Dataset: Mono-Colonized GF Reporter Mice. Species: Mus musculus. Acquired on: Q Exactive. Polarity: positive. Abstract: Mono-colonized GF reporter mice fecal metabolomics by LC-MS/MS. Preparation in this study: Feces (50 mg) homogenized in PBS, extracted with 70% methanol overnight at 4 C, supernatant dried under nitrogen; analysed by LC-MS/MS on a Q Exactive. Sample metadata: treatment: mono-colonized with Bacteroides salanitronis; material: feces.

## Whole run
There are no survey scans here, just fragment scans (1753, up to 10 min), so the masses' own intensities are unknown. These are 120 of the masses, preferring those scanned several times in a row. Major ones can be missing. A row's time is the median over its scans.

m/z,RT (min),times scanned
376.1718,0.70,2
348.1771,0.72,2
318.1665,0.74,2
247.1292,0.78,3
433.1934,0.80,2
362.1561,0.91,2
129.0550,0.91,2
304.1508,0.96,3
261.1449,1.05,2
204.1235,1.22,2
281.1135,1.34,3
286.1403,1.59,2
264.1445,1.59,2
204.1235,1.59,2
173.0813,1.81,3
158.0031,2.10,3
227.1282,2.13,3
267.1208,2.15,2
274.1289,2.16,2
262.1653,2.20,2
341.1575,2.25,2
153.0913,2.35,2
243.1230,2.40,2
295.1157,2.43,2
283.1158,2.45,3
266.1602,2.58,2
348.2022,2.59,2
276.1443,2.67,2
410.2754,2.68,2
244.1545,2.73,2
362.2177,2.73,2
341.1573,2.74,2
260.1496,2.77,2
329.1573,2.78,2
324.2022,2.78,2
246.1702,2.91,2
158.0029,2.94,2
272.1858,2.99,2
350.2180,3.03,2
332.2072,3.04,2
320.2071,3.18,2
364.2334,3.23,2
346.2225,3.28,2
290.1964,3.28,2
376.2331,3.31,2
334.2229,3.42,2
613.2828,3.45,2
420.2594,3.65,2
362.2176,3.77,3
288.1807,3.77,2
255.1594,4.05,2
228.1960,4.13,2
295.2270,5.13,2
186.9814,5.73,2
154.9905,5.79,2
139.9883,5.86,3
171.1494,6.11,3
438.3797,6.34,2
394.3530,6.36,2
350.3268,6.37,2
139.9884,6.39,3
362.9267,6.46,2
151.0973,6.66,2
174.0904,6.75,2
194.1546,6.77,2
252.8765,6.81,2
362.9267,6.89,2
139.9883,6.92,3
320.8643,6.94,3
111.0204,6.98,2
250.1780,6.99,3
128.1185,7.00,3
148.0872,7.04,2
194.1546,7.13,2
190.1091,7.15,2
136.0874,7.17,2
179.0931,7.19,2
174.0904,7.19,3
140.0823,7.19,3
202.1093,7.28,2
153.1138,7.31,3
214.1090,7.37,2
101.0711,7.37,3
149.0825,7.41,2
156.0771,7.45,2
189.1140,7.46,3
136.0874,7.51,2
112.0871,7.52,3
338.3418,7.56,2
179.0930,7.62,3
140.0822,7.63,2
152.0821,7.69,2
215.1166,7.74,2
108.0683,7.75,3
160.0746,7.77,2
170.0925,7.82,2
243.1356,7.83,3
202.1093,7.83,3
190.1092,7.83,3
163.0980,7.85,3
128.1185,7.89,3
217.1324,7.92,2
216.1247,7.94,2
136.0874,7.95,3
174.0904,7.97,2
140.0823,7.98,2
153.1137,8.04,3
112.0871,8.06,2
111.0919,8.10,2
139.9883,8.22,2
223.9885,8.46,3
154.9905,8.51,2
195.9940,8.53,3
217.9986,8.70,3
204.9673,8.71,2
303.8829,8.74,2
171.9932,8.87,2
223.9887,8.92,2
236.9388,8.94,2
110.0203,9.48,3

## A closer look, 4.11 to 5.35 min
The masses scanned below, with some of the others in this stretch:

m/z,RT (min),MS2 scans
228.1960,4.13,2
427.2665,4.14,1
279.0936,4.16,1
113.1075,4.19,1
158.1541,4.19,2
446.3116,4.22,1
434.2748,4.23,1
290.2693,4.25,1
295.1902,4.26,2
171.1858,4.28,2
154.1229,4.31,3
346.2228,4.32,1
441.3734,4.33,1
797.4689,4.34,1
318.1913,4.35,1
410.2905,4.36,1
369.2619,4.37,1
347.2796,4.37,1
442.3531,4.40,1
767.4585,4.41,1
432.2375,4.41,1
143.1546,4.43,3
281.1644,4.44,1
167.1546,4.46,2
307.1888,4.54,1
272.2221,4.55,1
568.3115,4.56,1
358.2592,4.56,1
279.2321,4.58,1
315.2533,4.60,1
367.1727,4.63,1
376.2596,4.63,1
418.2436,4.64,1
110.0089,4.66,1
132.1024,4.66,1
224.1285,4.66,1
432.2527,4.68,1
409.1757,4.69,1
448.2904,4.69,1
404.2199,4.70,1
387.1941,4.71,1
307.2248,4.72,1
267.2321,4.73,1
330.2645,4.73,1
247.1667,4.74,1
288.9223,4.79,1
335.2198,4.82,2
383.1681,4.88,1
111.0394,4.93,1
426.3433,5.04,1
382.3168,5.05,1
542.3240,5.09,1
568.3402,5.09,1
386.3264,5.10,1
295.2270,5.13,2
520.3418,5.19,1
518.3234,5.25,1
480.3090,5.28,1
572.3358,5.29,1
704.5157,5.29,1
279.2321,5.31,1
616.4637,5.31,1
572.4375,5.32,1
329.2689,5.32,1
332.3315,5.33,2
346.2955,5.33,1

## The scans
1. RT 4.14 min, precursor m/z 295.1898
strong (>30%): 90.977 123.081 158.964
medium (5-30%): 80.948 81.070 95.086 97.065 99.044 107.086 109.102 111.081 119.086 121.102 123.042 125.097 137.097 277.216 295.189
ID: Tentative composition C17H27O4+. This scan alone may not settle the call. Estimated probability 0.88.
Peak formulas, by exact mass:
  295.189 C17H27O4+ precursor
  137.097 C9H13O+
  125.097 C8H13O+
  123.081 C8H11O+
  121.102 C9H13+
  119.086 C9H11+
  111.081 C7H11O+
  109.102 C8H13+
  107.086 C8H11+
  99.044 C5H7O2+
  97.065 C6H9O+
  95.086 C7H11+
  81.070 C6H9+

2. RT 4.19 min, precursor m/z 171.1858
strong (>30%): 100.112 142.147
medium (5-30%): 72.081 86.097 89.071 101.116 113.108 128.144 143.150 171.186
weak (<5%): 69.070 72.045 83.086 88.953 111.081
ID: Ion C10H23N2+, likely [M+H]+ of C10H22N2; structure open. Estimated probability 0.88.
Structure candidates for C10H22N2 [M+H]+, most likely first:
  N,N,N',N'-tetraethylethene-1,2-diamine, CCN(C=CN(CC)CC)CC, p=0.17
  none of these, p=0.83
Peak formulas, by exact mass:
  171.186 C10H23N2+ precursor
  128.144 C8H18N+
  113.108 C6H13N2+
  100.112 C6H14N+
  86.097 C5H12N+
  83.086 C6H11+
  72.081 C4H10N+
  69.070 C5H9+

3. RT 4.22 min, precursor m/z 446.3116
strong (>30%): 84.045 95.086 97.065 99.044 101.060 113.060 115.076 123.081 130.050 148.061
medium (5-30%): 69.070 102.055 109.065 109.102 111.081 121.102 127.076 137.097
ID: Tentative composition C23H44NO7+. Estimated probability 0.80.
Peak formulas, by exact mass:
  148.061 C5H10NO4+
  137.097 C9H13O+
  130.050 C5H8NO3+
  127.076 C7H11O2+
  123.081 C8H11O+
  121.102 C9H13+
  115.076 C6H11O2+
  113.060 C6H9O2+
  111.081 C7H11O+
  109.102 C8H13+
  109.065 C7H9O+
  102.055 C4H8NO2+
  101.060 C5H9O2+
  99.044 C5H7O2+
  97.065 C6H9O+
  95.086 C7H11+
  84.045 C4H6NO+
  69.070 C5H9+

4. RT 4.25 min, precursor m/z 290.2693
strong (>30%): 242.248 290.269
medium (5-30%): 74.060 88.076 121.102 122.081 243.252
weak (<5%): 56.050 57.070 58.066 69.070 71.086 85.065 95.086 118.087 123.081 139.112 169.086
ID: Tentative composition C16H36NO3+. Estimated probability 0.86.
Structure candidates for C16H32O3 [M+NH4]+, most likely first:
  16-hydroxypalmitic acid, O=C(O)CCCCCCCCCCCCCCCO, p=0.16
  hydroxyhexadecanoate, CCCCCCCCCCCCCCC(O)C(=O)O, p=0.04
  none of these, p=0.80
Peak formulas, by exact mass:
  290.269 C16H36NO3+ precursor
  242.248 C15H32NO+
  139.112 C9H15O+
  123.081 C8H11O+
  122.081 C4H12NO3+
  121.102 C9H13+
  118.087 C5H12NO2+
  95.086 C7H11+
  88.076 C4H10NO+
  85.065 C5H9O+
  74.060 C3H8NO+
  71.086 C5H11+
  69.070 C5H9+
  58.066 C3H8N+
  57.070 C4H9+
  56.050 C3H6N+

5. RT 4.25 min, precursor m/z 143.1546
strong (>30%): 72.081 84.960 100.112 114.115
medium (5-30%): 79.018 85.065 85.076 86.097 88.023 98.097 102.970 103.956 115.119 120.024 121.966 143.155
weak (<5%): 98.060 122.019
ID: Ion C8H19N2+, likely [M+H]+ of C8H18N2; structure open. Estimated probability 0.74.
Peak formulas, by exact mass:
  143.155 C8H19N2+ precursor
  100.112 C6H14N+
  98.097 C6H12N+
  86.097 C5H12N+
  85.076 C4H9N2+
  72.081 C4H10N+

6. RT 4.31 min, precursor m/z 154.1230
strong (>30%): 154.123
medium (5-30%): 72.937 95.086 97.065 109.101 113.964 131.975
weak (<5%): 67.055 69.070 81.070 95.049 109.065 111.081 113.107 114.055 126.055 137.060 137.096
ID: Tentative composition C9H16NO+.

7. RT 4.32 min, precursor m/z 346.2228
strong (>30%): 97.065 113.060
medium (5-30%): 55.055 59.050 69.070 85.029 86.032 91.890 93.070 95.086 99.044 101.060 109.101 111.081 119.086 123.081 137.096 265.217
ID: Ion C17H32NO6+, likely [M+NH4]+ of C17H28O6; structure open. Estimated probability 0.86.
Peak formulas, by exact mass:
  137.096 C9H13O+
  123.081 C8H11O+
  119.086 C9H11+
  113.060 C6H9O2+
  111.081 C7H11O+
  109.101 C8H13+
  101.060 C5H9O2+
  99.044 C5H7O2+
  97.065 C6H9O+
  95.086 C7H11+
  93.070 C7H9+
  85.029 C4H5O2+
  69.070 C5H9+
  59.050 C3H7O+
  55.055 C4H7+

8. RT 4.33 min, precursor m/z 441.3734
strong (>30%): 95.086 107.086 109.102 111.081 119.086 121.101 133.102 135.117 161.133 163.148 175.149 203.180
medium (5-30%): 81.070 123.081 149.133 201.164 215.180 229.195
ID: Composition C30H49O2+; not identified further. Estimated probability 1.00.
Peak formulas, by exact mass:
  229.195 C17H25+
  215.180 C16H23+
  203.180 C15H23+
  201.164 C15H21+
  175.149 C13H19+
  163.148 C12H19+
  161.133 C12H17+
  149.133 C11H17+
  135.117 C10H15+
  133.102 C10H13+
  123.081 C8H11O+
  121.101 C9H13+
  119.086 C9H11+
  111.081 C7H11O+
  109.102 C8H13+
  107.086 C8H11+
  95.086 C7H11+
  81.070 C6H9+

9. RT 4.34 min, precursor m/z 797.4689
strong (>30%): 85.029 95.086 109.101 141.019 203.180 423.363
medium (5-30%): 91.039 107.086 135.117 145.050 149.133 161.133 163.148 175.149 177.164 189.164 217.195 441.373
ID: [M+H]+ of C42H68O14; a weak lead is Soyasaponin III, CC1(C)CC(O)C2(C)CCC3(C)C(=CCC4C5(C)CCC(OC6OC(C(=O)O)C(O)C(O)C6OC6OC(CO)C(O)C(O)C6O)C(C)(CO)C5CCC43C)C2C1 or something close to it. Estimated probability 0.52.
Structure candidates for C42H68O14 [M+H]+, most likely first:
  Soyasaponin III, CC1(C)CC(O)C2(C)CCC3(C)C(=CCC4C5(C)CCC(OC6OC(C(=O)O)C(O)C(O)C6OC6OC(CO)C(O)C(O)C6O)C(C)(CO)C5CCC43C)C2C1, p=0.29
  none of these, p=0.71
Peak formulas, by exact mass:
  441.373 C30H49O2+
  423.363 C30H47O+
  217.195 C16H25+
  203.180 C15H23+
  189.164 C14H21+
  177.164 C13H21+
  175.149 C13H19+
  163.148 C12H19+
  161.133 C12H17+
  149.133 C11H17+
  145.050 C6H9O4+
  141.019 C6H5O4+
  135.117 C10H15+
  109.101 C8H13+
  107.086 C8H11+
  95.086 C7H11+
  91.039 C3H7O3+
  85.029 C4H5O2+

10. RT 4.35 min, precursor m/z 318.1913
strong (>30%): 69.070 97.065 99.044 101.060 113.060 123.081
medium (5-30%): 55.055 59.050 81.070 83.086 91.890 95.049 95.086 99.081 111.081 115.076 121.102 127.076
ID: Ion C15H28NO6+, likely [M+NH4]+ of C15H24O6; structure open. Estimated probability 0.85.
Peak formulas, by exact mass:
  127.076 C7H11O2+
  123.081 C8H11O+
  121.102 C9H13+
  115.076 C6H11O2+
  113.060 C6H9O2+
  111.081 C7H11O+
  101.060 C5H9O2+
  99.081 C6H11O+
  99.044 C5H7O2+
  97.065 C6H9O+
  95.086 C7H11+
  95.049 C6H7O+
  83.086 C6H11+
  81.070 C6H9+
  69.070 C5H9+
  59.050 C3H7O+
  55.055 C4H7+

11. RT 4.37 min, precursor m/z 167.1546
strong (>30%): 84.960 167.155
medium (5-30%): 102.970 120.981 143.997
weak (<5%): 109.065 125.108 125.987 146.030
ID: Tentative composition C10H19N2+. This spectrum alone may not be enough to confirm it. Some main peaks are unassigned, so the spectrum may be mixed.

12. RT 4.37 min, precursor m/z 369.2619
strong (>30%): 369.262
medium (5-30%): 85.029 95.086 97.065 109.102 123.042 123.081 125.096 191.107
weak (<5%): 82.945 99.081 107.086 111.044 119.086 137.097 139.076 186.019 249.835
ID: Ion C19H38NaO5+, likely [M+Na]+ of C19H38O5; structure open. Estimated probability 0.93. Likely class: Fatty Acyls. This ion alone may not settle the call.
Peak formulas, by exact mass:
  369.262 C19H38NaO5+ precursor
  139.076 C8H11O2+
  137.097 C9H13O+
  125.096 C8H13O+
  123.081 C8H11O+
  123.042 C5H8NaO2+
  119.086 C9H11+
  111.044 C6H7O2+
  109.102 C8H13+
  107.086 C8H11+
  99.081 C6H11O+
  97.065 C6H9O+
  95.086 C7H11+
  85.029 C4H5O2+

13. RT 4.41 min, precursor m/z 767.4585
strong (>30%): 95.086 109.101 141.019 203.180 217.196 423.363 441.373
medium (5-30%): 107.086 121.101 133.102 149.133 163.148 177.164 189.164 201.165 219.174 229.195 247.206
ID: Likely Soyasaponin IV, CC1(C)CC(O)C2(C)CCC3(C)C(=CCC4C5(C)CCC(OC6OC(C(=O)O)C(O)C(O)C6OC6OCC(O)C(O)C6O)C(C)(CO)C5CCC43C)C2C1 or a close isomer (C41H66O13, [M+H]+). Estimated probability 0.88. Likely class: Prenol lipids.
Structure candidates for C41H66O13 [M+H]+, most likely first:
  Soyasaponin IV, CC1(C)CC(O)C2(C)CCC3(C)C(=CCC4C5(C)CCC(OC6OC(C(=O)O)C(O)C(O)C6OC6OCC(O)C(O)C6O)C(C)(CO)C5CCC43C)C2C1, p=0.17
  none of these, p=0.83
Peak formulas, by exact mass:
  441.373 C30H49O2+
  423.363 C30H47O+
  247.206 C17H27O+
  229.195 C17H25+
  219.174 C15H23O+
  217.196 C16H25+
  203.180 C15H23+
  201.165 C15H21+
  189.164 C14H21+
  177.164 C13H21+
  163.148 C12H19+
  149.133 C11H17+
  141.019 C6H5O4+
  133.102 C10H13+
  121.101 C9H13+
  109.101 C8H13+
  107.086 C8H11+
  95.086 C7H11+

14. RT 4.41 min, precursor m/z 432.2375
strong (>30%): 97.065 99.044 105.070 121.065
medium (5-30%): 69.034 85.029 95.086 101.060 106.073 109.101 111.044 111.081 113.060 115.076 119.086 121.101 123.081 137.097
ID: Ion C24H34NO6+, likely [M+NH4]+ of C24H30O6; structure open. This scan alone may not settle the call. Estimated probability 0.87.
Peak formulas, by exact mass:
  137.097 C9H13O+
  123.081 C8H11O+
  121.101 C9H13+
  121.065 C8H9O+
  119.086 C9H11+
  115.076 C6H11O2+
  113.060 C6H9O2+
  111.081 C7H11O+
  111.044 C6H7O2+
  109.101 C8H13+
  105.070 C8H9+
  101.060 C5H9O2+
  99.044 C5H7O2+
  97.065 C6H9O+
  95.086 C7H11+
  85.029 C4H5O2+
  69.034 C4H5O+

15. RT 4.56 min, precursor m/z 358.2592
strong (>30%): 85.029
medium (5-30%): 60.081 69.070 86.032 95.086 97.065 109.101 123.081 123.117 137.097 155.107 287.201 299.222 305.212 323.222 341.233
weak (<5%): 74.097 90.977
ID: Level 3: CAR 12:1;O | C19H35NO5 | [M+H]+.
Peak formulas, by exact mass:
  341.233 C19H33O5+
  323.222 C19H31O4+
  305.212 C19H29O3+
  299.222 C17H31O4+
  287.201 C19H27O2+
  155.107 C9H15O2+
  137.097 C9H13O+
  123.117 C9H15+
  123.081 C8H11O+
  109.101 C8H13+
  97.065 C6H9O+
  95.086 C7H11+
  85.029 C4H5O2+
  74.097 C4H12N+
  69.070 C5H9+
  60.081 C3H10N+

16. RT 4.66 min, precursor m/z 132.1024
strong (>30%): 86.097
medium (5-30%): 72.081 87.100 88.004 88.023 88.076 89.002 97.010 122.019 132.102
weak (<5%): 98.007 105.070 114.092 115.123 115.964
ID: [M+H]+ of C6H13NO2; a weak lead is Leucine, CC(C)CC(N)C(=O)O or something close to it. Estimated probability 0.67. Likely class: Carboxylic acids and derivatives.
Peak formulas, by exact mass:
  132.102 C6H14NO2+ precursor
  88.076 C4H10NO+
  86.097 C5H12N+
  72.081 C4H10N+

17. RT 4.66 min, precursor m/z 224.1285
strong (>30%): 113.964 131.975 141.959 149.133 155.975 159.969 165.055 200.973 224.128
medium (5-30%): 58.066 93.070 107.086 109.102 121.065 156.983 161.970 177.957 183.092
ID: Tentative composition C12H18NO3+. This spectrum alone may not be enough to confirm it. Some main peaks are unassigned, so the spectrum may be mixed.

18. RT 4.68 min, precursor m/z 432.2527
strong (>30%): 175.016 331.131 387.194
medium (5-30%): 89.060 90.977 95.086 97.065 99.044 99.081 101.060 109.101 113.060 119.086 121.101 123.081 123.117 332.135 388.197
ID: Fragments with one fitting formula: 123.117 C9H15+, 123.081 C8H11O+, 121.101 C9H13+, 119.086 C9H11+, 113.060 C6H9O2+, 109.101 C8H13+, 101.060 C5H9O2+, 99.081 C6H11O+, 99.044 C5H7O2+, 97.065 C6H9O+, 95.086 C7H11+, 89.060 C4H9O2+.

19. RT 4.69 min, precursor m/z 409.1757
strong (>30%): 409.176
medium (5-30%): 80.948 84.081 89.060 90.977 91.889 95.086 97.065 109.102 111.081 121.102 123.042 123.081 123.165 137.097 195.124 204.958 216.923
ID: Tentative composition C21H26N2NaO5+. This ion alone may not settle the call. Estimated probability 0.59.
Peak formulas, by exact mass:
  409.176 C21H26N2NaO5+ precursor
  195.124 C8H19O5+
  137.097 C9H13O+
  123.081 C8H11O+
  123.042 C5H8NaO2+
  121.102 C9H13+
  111.081 C7H11O+
  109.102 C8H13+
  97.065 C6H9O+
  95.086 C7H11+
  84.081 C5H10N+

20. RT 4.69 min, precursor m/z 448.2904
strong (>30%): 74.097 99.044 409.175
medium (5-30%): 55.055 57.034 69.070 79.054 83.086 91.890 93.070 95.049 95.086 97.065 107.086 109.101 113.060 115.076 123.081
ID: Tentative composition C22H42NO8+. Estimated probability 0.59.
Peak formulas, by exact mass:
  123.081 C8H11O+
  115.076 C6H11O2+
  113.060 C6H9O2+
  109.101 C8H13+
  107.086 C8H11+
  99.044 C5H7O2+
  97.065 C6H9O+
  95.086 C7H11+
  95.049 C6H7O+
  93.070 C7H9+
  83.086 C6H11+
  79.054 C6H7+
  69.070 C5H9+
  57.034 C3H5O+
  55.055 C4H7+

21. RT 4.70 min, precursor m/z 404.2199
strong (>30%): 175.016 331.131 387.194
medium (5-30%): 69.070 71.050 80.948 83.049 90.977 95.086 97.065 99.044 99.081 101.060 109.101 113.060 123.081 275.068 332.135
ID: Ranked ion formulas (unconfirmed): C19H35NO6P+, score 0.10. Precursor loses NH3 to 387.194. Fragments with one fitting formula: 123.081 C8H11O+, 113.060 C6H9O2+, 109.101 C8H13+, 101.060 C5H9O2+, 99.081 C6H11O+, 99.044 C5H7O2+, 97.065 C6H9O+, 95.086 C7H11+, 83.049 C5H7O+, 71.050 C4H7O+, 69.070 C5H9+.

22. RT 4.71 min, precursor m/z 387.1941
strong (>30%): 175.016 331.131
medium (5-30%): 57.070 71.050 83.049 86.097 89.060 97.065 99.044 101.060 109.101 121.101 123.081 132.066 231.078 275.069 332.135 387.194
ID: Tentative composition C21H27N2O5+. Estimated probability 0.74.
Peak formulas, by exact mass:
  387.194 C21H27N2O5+ precursor
  331.131 C17H19N2O5+
  132.066 C5H10NO3+
  123.081 C8H11O+
  121.101 C9H13+
  109.101 C8H13+
  101.060 C5H9O2+
  99.044 C5H7O2+
  97.065 C6H9O+
  86.097 C5H12N+
  83.049 C5H7O+
  71.050 C4H7O+
  57.070 C4H9+

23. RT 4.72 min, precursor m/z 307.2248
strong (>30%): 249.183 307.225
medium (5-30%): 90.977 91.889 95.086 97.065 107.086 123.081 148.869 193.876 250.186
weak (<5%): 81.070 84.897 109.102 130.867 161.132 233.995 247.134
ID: Tentative composition C17H32NaO3+. Estimated probability 0.57.
Peak formulas, by exact mass:
  307.225 C17H32NaO3+ precursor
  249.183 C14H26NaO2+
  161.132 C12H17+
  123.081 C8H11O+
  109.102 C8H13+
  107.086 C8H11+
  97.065 C6H9O+
  95.086 C7H11+
  81.070 C6H9+

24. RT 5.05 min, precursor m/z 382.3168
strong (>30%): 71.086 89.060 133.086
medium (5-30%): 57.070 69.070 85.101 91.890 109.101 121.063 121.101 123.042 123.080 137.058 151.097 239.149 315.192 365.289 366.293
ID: Ion C19H44NO6+, likely [M+NH4]+ of C19H40O6; structure open. Estimated probability 0.95. Likely class: Organooxygen compounds.
Structure candidates for C19H40O6 [M+NH4]+, most likely first:
  3,6,9,12,15-Pentaoxatetracosan-1-ol, CCCCCCCCCOCCOCCOCCOCCOCCO, p=0.41
  CCC(C)CCCCCOCCOCCOCCOCCOCCO, p=0.12
  CC(C)CCCCCCOCCOCCOCCOCCOCCO, p=0.06
  CCCC(C)CCCCOCCOCCOCCOCCOCCO, p=0.04
  CCCCCC(C)CCOCCOCCOCCOCCOCCO, p=0.03
  none of these, p=0.34
Peak formulas, by exact mass:
  365.289 C19H41O6+
  239.149 C10H23O6+
  151.097 C6H15O4+
  133.086 C6H13O3+
  123.080 C8H11O+
  121.101 C9H13+
  109.101 C8H13+
  89.060 C4H9O2+
  85.101 C6H13+
  71.086 C5H11+
  69.070 C5H9+
  57.070 C4H9+

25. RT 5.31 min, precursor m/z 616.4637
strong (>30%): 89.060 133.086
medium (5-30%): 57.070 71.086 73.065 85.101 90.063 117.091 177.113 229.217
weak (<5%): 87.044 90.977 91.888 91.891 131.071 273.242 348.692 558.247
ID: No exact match. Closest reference: Polidocanol, CCCCCCCCCCCCOCCOCCOCCOCCOCCOCCOCCOCCOCCO ([M+NH4]+ 600.4681), shifted by +15.9949 (+O). Ion C30H66NO11+, neutral C30H62O11. Treat the relationship as a lead only.
Peak formulas, by exact mass:
  273.242 C16H33O3+
  229.217 C14H29O2+
  177.113 C8H17O4+
  133.086 C6H13O3+
  131.071 C6H11O3+
  117.091 C6H13O2+
  89.060 C4H9O2+
  87.044 C4H7O2+
  85.101 C6H13+
  73.065 C4H9O+
  71.086 C5H11+
  57.070 C4H9+

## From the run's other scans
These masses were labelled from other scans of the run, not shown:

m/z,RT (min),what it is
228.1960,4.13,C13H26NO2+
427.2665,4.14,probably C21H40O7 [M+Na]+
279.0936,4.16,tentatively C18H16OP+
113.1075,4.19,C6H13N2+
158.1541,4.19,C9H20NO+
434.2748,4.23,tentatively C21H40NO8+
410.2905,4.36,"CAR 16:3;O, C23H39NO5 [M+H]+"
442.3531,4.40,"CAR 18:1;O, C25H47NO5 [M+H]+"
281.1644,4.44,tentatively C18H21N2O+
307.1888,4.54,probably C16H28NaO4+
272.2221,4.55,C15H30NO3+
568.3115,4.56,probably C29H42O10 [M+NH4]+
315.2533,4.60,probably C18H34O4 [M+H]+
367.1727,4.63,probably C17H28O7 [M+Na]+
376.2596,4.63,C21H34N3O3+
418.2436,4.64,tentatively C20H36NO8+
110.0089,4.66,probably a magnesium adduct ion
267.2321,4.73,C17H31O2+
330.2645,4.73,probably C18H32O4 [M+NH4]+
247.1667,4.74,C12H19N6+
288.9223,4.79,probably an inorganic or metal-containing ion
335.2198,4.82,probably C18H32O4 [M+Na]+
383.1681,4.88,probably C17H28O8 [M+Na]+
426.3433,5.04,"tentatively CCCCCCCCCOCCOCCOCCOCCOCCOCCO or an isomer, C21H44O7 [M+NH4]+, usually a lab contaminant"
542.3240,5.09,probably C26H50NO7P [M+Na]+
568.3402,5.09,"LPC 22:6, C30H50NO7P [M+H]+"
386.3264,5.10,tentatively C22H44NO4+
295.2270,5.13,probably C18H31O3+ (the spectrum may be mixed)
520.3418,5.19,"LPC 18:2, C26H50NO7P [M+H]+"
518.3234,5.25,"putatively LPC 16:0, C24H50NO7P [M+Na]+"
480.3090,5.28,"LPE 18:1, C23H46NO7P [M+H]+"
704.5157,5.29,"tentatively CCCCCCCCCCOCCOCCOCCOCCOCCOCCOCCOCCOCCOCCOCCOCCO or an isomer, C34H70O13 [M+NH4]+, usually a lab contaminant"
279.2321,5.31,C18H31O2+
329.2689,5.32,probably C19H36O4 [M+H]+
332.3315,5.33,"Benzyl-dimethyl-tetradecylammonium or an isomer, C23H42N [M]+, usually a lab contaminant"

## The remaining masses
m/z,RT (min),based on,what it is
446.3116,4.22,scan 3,tentatively C23H44NO7+
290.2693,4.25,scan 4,tentatively C16H36NO3+
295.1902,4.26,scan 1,tentatively C17H27O4+
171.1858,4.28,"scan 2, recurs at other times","probably C10H22N2 [M+H]+ (perhaps background, or a peak's tail)"
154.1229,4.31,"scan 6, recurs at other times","tentatively C9H16NO+ (perhaps background, or a peak's tail)"
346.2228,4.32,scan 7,probably C17H28O6 [M+NH4]+
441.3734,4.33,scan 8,C30H49O2+
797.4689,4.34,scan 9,"tentatively Soyasaponin III or an isomer, C42H68O14 [M+H]+"
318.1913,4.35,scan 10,probably C15H24O6 [M+NH4]+
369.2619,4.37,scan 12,probably C19H38O5 [M+Na]+
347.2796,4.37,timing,probably [M+H]+ of the molecule that gives 369.2619 (C19H38O5)
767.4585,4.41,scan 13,"likely Soyasaponin IV or an isomer, C41H66O13 [M+H]+"
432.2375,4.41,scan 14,probably C24H30O6 [M+NH4]+
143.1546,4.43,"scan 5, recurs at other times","probably C8H18N2 [M+H]+ (perhaps background, or a peak's tail)"
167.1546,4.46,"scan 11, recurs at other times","tentatively C10H19N2+ (the spectrum may be mixed) (perhaps background, or a peak's tail)"
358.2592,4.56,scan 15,"CAR 12:1;O, C19H35NO5 [M+H]+"
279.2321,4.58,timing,probably [M+H-2H2O]+ of the molecule that gives 315.2533 (C18H34O4)
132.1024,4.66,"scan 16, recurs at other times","tentatively Leucine or an isomer, C6H13NO2 [M+H]+ (perhaps background, or a peak's tail)"
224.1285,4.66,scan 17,tentatively C12H18NO3+ (the spectrum may be mixed)
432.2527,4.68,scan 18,unlabelled
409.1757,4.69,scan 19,tentatively C21H26N2NaO5+
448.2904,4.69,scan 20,tentatively C22H42NO8+
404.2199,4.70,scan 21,unlabelled
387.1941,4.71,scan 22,tentatively C21H27N2O5+
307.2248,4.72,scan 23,tentatively C17H32NaO3+
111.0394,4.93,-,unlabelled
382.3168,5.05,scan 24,"probably C19H40O6 [M+NH4]+, in a PEG-type series, so probably a contaminant"
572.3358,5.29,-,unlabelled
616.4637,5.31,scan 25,probably C30H62O11 [M+NH4]+
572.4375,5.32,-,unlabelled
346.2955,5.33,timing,probably [M+NH4]+ of the molecule that gives 329.2689 (C19H36O4)

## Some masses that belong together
- At 4.37 min, 2 masses probably come from one molecule, C19H38O5: 369.2619 [M+Na]+ and 347.2796 [M+H]+.
- At 4.60 min, 2 masses probably come from one molecule, C18H34O4: 315.2533 [M+H]+ and 279.2321 [M+H-2H2O]+.
- At 5.32 min, 2 masses probably come from one molecule, C19H36O4: 329.2689 [M+H]+ and 346.2955 [M+NH4]+.